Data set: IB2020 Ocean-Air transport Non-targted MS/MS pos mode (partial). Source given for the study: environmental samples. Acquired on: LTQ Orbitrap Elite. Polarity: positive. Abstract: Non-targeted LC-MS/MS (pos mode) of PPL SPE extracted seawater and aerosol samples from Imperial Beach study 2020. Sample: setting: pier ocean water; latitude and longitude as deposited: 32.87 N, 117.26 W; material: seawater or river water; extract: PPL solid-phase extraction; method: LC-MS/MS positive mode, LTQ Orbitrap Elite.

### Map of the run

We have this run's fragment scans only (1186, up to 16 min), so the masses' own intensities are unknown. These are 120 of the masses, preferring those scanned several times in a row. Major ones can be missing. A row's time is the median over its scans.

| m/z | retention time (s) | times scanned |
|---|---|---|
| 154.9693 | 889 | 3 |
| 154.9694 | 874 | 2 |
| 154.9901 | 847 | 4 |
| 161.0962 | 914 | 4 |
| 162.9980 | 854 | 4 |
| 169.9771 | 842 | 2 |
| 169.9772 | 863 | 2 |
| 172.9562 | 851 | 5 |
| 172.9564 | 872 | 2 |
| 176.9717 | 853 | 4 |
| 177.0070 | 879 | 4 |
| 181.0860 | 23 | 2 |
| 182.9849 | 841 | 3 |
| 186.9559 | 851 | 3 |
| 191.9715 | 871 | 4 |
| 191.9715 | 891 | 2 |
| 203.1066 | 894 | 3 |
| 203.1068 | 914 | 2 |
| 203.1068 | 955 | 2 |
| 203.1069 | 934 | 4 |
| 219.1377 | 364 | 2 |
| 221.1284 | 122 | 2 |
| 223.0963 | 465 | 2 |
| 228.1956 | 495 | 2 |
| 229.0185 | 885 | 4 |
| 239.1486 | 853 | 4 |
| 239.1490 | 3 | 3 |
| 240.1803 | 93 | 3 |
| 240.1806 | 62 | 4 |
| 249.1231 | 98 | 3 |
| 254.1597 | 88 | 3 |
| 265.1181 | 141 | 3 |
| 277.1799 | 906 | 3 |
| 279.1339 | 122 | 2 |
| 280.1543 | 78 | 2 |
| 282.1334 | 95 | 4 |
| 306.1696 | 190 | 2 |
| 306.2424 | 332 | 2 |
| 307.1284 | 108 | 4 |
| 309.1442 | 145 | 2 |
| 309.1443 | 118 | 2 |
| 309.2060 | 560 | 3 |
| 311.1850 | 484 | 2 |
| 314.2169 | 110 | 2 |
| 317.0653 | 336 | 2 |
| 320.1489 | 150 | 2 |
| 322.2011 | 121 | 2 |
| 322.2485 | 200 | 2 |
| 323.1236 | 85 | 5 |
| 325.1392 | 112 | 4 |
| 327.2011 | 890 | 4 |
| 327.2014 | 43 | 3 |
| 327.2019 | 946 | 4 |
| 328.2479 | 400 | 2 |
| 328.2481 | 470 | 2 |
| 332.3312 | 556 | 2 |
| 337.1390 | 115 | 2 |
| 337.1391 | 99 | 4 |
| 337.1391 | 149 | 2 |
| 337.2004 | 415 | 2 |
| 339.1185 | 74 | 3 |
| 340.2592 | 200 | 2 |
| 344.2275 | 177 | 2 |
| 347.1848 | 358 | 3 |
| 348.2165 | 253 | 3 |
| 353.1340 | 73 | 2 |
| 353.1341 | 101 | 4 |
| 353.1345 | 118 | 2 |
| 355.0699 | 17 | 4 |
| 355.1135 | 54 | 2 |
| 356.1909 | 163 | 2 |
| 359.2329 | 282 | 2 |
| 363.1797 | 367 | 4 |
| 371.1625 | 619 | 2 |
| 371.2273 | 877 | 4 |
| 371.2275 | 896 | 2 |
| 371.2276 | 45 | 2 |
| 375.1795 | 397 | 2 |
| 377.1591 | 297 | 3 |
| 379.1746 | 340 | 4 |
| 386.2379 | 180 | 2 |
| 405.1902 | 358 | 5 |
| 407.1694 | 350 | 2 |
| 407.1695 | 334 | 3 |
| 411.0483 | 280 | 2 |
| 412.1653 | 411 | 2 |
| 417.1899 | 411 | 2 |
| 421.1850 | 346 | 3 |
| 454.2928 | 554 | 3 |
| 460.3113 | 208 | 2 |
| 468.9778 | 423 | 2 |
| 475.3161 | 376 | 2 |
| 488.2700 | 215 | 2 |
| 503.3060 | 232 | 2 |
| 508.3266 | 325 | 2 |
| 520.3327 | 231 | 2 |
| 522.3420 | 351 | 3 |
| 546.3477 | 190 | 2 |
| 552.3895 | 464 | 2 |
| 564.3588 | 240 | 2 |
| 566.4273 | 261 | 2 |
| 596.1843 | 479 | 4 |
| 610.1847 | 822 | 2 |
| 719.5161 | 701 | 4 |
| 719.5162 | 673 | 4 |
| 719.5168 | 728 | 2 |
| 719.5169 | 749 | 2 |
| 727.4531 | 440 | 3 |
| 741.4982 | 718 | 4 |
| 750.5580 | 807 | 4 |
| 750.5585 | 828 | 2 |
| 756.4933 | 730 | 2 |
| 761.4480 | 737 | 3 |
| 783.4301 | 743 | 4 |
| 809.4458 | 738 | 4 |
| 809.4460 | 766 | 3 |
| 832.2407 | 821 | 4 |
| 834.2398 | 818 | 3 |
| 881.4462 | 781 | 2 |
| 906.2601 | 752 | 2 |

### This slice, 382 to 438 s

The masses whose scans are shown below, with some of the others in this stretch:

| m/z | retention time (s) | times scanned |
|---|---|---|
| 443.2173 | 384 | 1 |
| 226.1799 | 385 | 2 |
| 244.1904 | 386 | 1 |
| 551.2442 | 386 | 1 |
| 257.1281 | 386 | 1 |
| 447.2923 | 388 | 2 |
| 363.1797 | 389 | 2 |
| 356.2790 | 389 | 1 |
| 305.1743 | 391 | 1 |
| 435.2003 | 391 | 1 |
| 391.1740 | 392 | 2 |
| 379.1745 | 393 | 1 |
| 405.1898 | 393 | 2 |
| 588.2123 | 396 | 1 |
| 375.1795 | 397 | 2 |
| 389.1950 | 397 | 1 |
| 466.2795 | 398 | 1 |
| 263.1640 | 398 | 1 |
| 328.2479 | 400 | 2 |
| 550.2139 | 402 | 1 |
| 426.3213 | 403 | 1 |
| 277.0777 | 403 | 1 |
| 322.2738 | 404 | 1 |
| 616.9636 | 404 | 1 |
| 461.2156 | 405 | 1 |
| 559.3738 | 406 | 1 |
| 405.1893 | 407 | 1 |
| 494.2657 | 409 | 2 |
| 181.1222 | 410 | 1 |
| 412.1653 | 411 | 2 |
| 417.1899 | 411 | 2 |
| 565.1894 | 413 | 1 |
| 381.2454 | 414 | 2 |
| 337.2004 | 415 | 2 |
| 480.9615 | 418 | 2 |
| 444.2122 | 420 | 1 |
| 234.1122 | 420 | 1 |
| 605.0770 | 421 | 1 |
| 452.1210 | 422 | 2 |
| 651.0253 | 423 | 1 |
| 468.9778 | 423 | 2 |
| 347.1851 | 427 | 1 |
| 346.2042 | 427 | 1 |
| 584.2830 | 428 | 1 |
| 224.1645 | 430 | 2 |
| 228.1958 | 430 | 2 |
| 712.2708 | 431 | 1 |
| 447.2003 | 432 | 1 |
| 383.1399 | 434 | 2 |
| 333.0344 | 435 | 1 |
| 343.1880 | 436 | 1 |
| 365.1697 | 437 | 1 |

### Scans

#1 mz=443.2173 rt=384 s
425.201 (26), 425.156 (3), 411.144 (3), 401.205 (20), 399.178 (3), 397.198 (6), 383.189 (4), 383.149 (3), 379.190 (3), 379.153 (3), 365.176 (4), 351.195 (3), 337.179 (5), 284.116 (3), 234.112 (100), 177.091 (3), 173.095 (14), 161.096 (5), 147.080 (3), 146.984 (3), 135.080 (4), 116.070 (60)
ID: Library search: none. Candidate ion formulas, none certain: C24H31N2O6+, score 0.46. Mass differences fit C2H2O to 401.205. Small ions: 116.070 C5H10NO2+.

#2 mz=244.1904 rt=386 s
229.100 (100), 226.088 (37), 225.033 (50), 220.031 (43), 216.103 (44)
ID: Ion formula probably C13H26NO3+. A better scan would help confirm this.

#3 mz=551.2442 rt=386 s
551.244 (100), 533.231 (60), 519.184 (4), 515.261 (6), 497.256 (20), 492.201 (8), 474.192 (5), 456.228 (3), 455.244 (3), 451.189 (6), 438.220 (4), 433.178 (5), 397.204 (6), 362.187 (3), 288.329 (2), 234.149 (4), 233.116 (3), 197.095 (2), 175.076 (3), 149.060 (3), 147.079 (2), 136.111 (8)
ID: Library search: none. No confident formula. Mass differences fit H2O to 533.231. Small ions: 136.111 C9H14N+.

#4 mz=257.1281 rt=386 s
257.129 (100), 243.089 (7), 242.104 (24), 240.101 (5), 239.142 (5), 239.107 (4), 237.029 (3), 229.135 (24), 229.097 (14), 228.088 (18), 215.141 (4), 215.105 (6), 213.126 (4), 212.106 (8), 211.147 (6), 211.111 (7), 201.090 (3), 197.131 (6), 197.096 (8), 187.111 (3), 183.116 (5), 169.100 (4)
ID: The ion is C15H17N2O2+. Estimated probability 1.00.
Peak assignments:
  169.100 C13H13+
  183.116 C14H15+
  187.111 C13H15O+
  197.096 C14H13O+
  201.090 C13H13O2+
  212.106 C14H14NO+
  215.105 C14H15O2+
  228.088 C13H12N2O2+•
  229.097 C13H13N2O2+
  240.101 C15H14NO2+
  242.104 C14H14N2O2+•
  257.129 C15H17N2O2+ precursor

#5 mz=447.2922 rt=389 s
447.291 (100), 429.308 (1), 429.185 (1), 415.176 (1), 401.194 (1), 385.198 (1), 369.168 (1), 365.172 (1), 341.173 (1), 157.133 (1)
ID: Ion formula probably C21H44NaO8+. Another ion of the same compound would help confirm this.

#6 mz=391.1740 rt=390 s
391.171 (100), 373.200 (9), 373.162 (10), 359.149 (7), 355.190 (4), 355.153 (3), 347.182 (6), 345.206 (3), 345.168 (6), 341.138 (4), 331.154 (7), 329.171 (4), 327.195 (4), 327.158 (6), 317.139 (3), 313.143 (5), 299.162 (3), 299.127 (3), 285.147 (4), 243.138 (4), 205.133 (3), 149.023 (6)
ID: The ion is C21H27O7+. A better scan would help confirm this.

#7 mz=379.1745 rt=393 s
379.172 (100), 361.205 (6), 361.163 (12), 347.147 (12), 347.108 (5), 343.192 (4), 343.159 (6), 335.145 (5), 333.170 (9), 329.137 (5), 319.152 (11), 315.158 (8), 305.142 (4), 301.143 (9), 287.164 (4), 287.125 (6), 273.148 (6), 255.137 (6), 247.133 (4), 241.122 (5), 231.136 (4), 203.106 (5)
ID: C20H27O7+; most likely C20H26O7 as [M+H]+. No structure assigned. Estimated probability 0.84.
Peak assignments:
  203.106 C13H15O2+
  231.136 C15H19O2+
  241.122 C16H17O2+
  255.137 C17H19O2+
  273.148 C17H21O3+
  301.143 C18H21O4+
  315.158 C19H23O4+
  319.152 C18H23O5+
  329.137 C19H21O5+
  347.147 C19H23O6+
  361.163 C20H25O6+
  379.172 C20H27O7+ precursor

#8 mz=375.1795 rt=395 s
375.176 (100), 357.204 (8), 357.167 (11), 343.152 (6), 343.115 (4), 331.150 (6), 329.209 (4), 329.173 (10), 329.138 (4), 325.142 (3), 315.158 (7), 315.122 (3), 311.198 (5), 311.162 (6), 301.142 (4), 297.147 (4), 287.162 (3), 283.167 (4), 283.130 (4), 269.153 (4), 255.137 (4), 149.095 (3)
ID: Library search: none. No confident formula. Mass differences fit H2O to 357.167, CH2O2 to 329.173, C2H4O2 to 315.158, CH2O2 + H2O to 311.162.

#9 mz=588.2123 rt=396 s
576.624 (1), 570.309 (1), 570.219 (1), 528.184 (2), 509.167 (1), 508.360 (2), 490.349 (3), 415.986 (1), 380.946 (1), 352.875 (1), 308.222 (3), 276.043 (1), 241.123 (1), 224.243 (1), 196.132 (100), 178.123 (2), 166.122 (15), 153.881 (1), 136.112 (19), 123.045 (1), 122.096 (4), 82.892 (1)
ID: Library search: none. No confident formula. Small ions: 166.122 C10H16NO+, 136.112 C9H14N+.

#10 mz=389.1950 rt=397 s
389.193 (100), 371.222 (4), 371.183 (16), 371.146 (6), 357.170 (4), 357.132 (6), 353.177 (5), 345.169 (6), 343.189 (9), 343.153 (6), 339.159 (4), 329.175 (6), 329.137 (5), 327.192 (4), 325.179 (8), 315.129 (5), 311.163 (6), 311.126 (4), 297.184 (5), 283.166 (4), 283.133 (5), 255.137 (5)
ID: C22H29O6+; most likely C22H28O6 as [M+H]+. No structure assigned. Estimated probability 0.76.
Peak assignments:
  255.137 C17H19O2+
  297.184 C20H25O2+
  311.126 C19H19O4+
  311.163 C20H23O3+
  325.179 C21H25O3+
  329.137 C19H21O5+
  339.159 C21H23O4+
  343.153 C20H23O5+
  343.189 C21H27O4+
  371.183 C22H27O5+
  389.193 C22H29O6+ precursor

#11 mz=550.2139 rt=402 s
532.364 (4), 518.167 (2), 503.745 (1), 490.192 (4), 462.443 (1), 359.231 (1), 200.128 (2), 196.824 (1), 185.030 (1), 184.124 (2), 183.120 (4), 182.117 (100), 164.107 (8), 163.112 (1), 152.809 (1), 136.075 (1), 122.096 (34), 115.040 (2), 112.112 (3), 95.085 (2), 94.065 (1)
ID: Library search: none. No confident formula. Small ions: 164.107 C10H14NO+, 122.096 C8H12N+.

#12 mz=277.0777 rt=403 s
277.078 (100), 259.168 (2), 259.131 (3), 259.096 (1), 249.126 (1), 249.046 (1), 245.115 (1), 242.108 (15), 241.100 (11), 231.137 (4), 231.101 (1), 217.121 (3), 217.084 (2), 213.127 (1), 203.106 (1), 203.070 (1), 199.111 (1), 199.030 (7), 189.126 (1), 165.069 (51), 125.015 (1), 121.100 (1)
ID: Tentatively (2-Chlorophenyl)diphenylmethanol, OC(c1ccccc1)(c1ccccc1)c1ccccc1Cl (C19H15ClO, [M+H-H2O]+). Estimated probability 0.68. Likely class: Triphenyl compounds.
Candidates, with the chance of each:
  (2-Chlorophenyl)diphenylmethanol, OC(c1ccccc1)(c1ccccc1)c1ccccc1Cl as [M+H-H2O]+, p=68%
  (4-chlorophenyl)-diphenylmethanol, OC(c1ccccc1)(c1ccccc1)c1ccc(Cl)cc1 as [M+H-H2O]+, p=7%
  9-(2-chlorophenyl)-9H-fluorene, Clc1ccccc1C1c2ccccc2-c2ccccc21 as [M+H]+, p=7%
  not listed, p=18%
Peak assignments:
  165.069 C13H9+
  199.030 C13H8Cl+
  241.100 C19H13+
  242.108 C19H14+•
  277.078 C19H14Cl+ precursor

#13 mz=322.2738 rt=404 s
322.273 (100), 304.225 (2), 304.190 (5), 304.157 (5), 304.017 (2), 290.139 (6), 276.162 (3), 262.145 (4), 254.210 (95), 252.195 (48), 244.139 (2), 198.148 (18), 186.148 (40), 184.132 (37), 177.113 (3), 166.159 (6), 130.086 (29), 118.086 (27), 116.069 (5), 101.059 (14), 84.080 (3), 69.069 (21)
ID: C20H36NO2+; most likely C20H35NO2 as [M+H]+. No structure assigned. Estimated probability 0.87.
Peak assignments:
  69.069 C5H9+
  101.059 C5H9O2+
  116.069 C5H10NO2+
  118.086 C5H12NO2+
  130.086 C6H12NO2+
  166.159 C11H20N+
  184.132 C10H18NO2+
  186.148 C10H20NO2+
  198.148 C11H20NO2+
  252.195 C15H26NO2+
  254.210 C15H28NO2+
  322.273 C20H36NO2+ precursor

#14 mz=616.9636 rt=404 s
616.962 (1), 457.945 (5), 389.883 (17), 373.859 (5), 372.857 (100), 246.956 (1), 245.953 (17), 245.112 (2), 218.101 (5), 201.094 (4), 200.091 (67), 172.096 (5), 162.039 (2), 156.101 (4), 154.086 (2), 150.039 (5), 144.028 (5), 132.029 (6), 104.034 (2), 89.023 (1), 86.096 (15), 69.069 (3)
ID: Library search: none. No confident formula. Small ions: 144.028 C5H6NO4+, 86.096 C5H12N+. Commonly read as 86.096 (leucine or isoleucine immonium), though other structures fit.

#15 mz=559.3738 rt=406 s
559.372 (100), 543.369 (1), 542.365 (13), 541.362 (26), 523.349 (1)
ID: Ion formula probably C32H51N2O6+. Estimated probability 0.57.
Candidates for C32H50N2O6 [M+H]+, with the chance of each:
  CC1CC(C)CC(C)C(O)C(C#N)=CC=CCC(C2CCCC2C(=O)N2CCOCC2)OC(=O)CC(O)C(C)C1, p=12%
  CC1(C)CC(C(CC(=O)O)NC(=O)CON=C2C=C3CCC4C(CCC5(C)C4CCC5(C)O)C3(C)CC2)CCO1, p=4%
  not listed, p=84%
Peak assignments:
  523.349 C32H47N2O4+
  541.362 C32H49N2O5+
  559.372 C32H51N2O6+ precursor

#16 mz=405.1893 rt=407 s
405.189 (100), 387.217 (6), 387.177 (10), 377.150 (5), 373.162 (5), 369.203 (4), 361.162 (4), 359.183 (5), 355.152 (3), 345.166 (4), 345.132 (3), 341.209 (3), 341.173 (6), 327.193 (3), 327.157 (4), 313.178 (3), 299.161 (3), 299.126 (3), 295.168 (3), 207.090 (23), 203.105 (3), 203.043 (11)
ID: The ion is C22H29O7+. A better scan would help confirm this.

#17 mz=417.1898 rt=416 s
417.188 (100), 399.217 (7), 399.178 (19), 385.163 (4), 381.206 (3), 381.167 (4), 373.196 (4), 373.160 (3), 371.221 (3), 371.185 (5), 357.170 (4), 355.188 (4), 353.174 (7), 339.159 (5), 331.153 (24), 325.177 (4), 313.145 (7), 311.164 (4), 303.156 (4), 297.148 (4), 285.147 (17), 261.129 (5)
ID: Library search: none. No confident formula. Mass differences fit H2O to 399.178, CH4O to 385.163, 2 H2O to 381.167, C5H8O4 to 285.147.

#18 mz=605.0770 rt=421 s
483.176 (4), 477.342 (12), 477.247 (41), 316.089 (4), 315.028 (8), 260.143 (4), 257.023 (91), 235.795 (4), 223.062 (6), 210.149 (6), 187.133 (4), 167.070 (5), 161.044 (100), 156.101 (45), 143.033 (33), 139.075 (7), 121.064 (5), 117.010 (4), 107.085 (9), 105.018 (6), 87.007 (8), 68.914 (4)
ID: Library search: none. No confident formula. Small ions: 161.044 C6H9O5+, 156.101 C8H14NO2+, 143.033 C6H7O4+, 139.075 C8H11O2+, 121.064 C8H9O+, 107.085 C8H11+, 105.018 C3H5O4+, 87.007 C3H3O3+.

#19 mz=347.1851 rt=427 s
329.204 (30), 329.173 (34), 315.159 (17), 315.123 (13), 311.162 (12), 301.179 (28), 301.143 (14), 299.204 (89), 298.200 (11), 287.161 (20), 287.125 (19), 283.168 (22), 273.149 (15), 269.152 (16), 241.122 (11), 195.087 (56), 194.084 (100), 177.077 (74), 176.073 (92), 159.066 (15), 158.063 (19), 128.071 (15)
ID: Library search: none. No confident formula. Mass differences fit H2O to 329.173, CH2O2 to 301.179, C2H6O to 301.143, CH2O2 + H2O to 283.168. Small ions: 159.066 C8H7N4+, 128.071 C6H10NO2+.

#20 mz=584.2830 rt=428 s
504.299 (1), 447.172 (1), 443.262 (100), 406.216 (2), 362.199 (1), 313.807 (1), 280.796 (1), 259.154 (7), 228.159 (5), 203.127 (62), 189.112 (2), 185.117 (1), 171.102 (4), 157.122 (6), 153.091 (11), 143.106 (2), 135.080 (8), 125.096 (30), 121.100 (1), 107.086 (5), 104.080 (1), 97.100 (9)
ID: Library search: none. No confident formula. Mass differences fit C2H8NO4P to 443.262. Small ions: 157.122 C9H17O2+, 153.091 C9H13O2+, 135.080 C9H11O+, 125.096 C8H13O+, 97.100 C7H13+.

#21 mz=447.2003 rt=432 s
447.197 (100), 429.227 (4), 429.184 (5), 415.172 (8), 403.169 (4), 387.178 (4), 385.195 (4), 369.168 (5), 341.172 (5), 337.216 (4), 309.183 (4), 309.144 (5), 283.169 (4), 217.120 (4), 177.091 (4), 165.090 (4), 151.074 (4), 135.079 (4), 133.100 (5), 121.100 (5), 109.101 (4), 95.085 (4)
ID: Ion formula probably C24H31O8+. A better scan would help confirm this. Estimated probability 0.65.
Candidates for C24H30O8 [M+H]+, with the chance of each:
  Methyl pseudolarate B, COC(=O)C(C)=CC=CC1(C)OC(=O)C23CC=C(C(=O)OC)CCC2(OC(C)=O)C1CC3, p=11%
  not listed, p=89%
Peak assignments:
  95.085 C7H11+
  109.101 C8H13+
  121.100 C9H13+
  133.100 C10H13+
  135.079 C9H11O+
  151.074 C9H11O2+
  165.090 C10H13O2+
  177.091 C11H13O2+
  217.120 C14H17O2+
  283.169 C19H23O2+
  309.183 C21H25O2+
  369.168 C22H25O5+
  387.178 C22H27O6+
  447.197 C24H31O8+ precursor

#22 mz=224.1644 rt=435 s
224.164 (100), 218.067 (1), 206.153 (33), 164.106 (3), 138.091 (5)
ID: The ion is C13H22NO2+. Estimated probability 1.00.
Peak assignments:
  138.091 C8H12NO+
  164.106 C10H14NO+
  206.153 C13H20NO+
  224.164 C13H22NO2+ precursor

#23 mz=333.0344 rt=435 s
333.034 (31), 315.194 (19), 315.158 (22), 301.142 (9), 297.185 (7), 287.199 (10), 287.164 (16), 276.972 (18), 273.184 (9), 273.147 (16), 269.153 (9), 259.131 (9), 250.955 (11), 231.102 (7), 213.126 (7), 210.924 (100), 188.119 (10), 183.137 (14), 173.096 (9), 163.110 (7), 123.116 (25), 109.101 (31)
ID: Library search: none. No confident formula. Small ions: 123.116 C9H15+, 109.101 C8H13+.

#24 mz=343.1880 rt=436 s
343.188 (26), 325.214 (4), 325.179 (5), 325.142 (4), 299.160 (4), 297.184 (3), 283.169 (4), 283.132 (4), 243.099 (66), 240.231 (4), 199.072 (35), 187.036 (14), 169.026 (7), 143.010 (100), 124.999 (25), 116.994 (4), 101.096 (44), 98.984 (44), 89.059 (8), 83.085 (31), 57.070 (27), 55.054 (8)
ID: C14H32O7P+; most likely C14H31O7P as [M+H]+. No structure assigned. Estimated probability 0.96. Likely class: Organic phosphoric acids and derivatives.
Peak assignments:
  55.054 C4H7+
  57.070 C4H9+
  83.085 C6H11+
  89.059 C4H9O2+
  98.984 H4O4P+
  101.096 C6H13O+
  124.999 C2H6O4P+
  143.010 C2H8O5P+
  169.026 C4H10O5P+
  187.036 C4H12O6P+
  199.072 C6H16O5P+
  243.099 C8H20O6P+
  343.188 C14H32O7P+ precursor

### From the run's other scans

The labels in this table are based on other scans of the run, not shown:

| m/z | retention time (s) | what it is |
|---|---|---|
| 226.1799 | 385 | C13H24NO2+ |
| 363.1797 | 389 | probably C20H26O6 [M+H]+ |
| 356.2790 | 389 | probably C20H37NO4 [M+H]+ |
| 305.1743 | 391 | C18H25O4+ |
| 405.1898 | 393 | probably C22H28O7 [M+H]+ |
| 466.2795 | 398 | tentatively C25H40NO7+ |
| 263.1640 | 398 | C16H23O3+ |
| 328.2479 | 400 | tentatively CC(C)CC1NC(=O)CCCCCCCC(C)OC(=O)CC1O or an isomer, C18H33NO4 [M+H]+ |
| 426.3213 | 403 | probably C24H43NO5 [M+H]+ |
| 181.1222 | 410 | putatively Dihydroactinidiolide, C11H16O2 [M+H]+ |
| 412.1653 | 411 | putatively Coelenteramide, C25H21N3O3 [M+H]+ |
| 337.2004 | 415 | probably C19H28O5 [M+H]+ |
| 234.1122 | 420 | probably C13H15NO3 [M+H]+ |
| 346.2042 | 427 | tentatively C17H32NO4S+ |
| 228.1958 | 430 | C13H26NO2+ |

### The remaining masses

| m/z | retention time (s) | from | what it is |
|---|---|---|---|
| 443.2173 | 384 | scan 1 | unassigned |
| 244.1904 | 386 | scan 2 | tentatively C13H26NO3+ |
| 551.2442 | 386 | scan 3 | unassigned |
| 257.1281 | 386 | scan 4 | C15H17N2O2+ |
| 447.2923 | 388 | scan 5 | tentatively C21H44NaO8+ |
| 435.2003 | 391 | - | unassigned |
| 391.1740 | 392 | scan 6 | probably C21H27O7+ |
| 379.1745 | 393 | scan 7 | probably C20H26O7 [M+H]+ |
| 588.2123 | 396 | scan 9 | unassigned |
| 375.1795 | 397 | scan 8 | unassigned |
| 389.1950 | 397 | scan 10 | probably C22H28O6 [M+H]+ |
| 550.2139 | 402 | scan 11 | unassigned |
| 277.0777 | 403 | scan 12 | tentatively (2-Chlorophenyl)diphenylmethanol, C19H15ClO [M+H-H2O]+ |
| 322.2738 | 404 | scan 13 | probably C20H35NO2 [M+H]+ |
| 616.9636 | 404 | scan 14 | unassigned |
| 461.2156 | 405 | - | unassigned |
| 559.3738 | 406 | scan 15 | tentatively C32H51N2O6+ |
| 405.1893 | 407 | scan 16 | probably C22H29O7+ |
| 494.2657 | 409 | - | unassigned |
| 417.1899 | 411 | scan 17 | unassigned |
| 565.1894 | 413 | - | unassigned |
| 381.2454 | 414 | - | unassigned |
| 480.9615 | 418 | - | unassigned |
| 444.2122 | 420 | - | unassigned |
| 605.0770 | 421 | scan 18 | unassigned |
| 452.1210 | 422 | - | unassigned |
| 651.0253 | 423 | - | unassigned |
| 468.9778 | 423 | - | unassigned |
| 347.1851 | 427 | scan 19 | unassigned |
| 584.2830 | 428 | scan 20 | unassigned |
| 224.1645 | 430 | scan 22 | C13H22NO2+ |
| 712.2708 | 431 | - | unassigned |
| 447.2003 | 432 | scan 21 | tentatively C24H31O8+ |
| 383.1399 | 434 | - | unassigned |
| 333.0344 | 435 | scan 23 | unassigned |
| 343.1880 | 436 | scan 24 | probably C14H31O7P [M+H]+ |
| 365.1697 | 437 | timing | probably [M+Na]+ of the molecule that gives 343.1880 (C14H31O7P) |

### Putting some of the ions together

- At 436 s, 2 masses probably come from one molecule, C14H31O7P: 343.1880 [M+H]+ and 365.1697 [M+Na]+.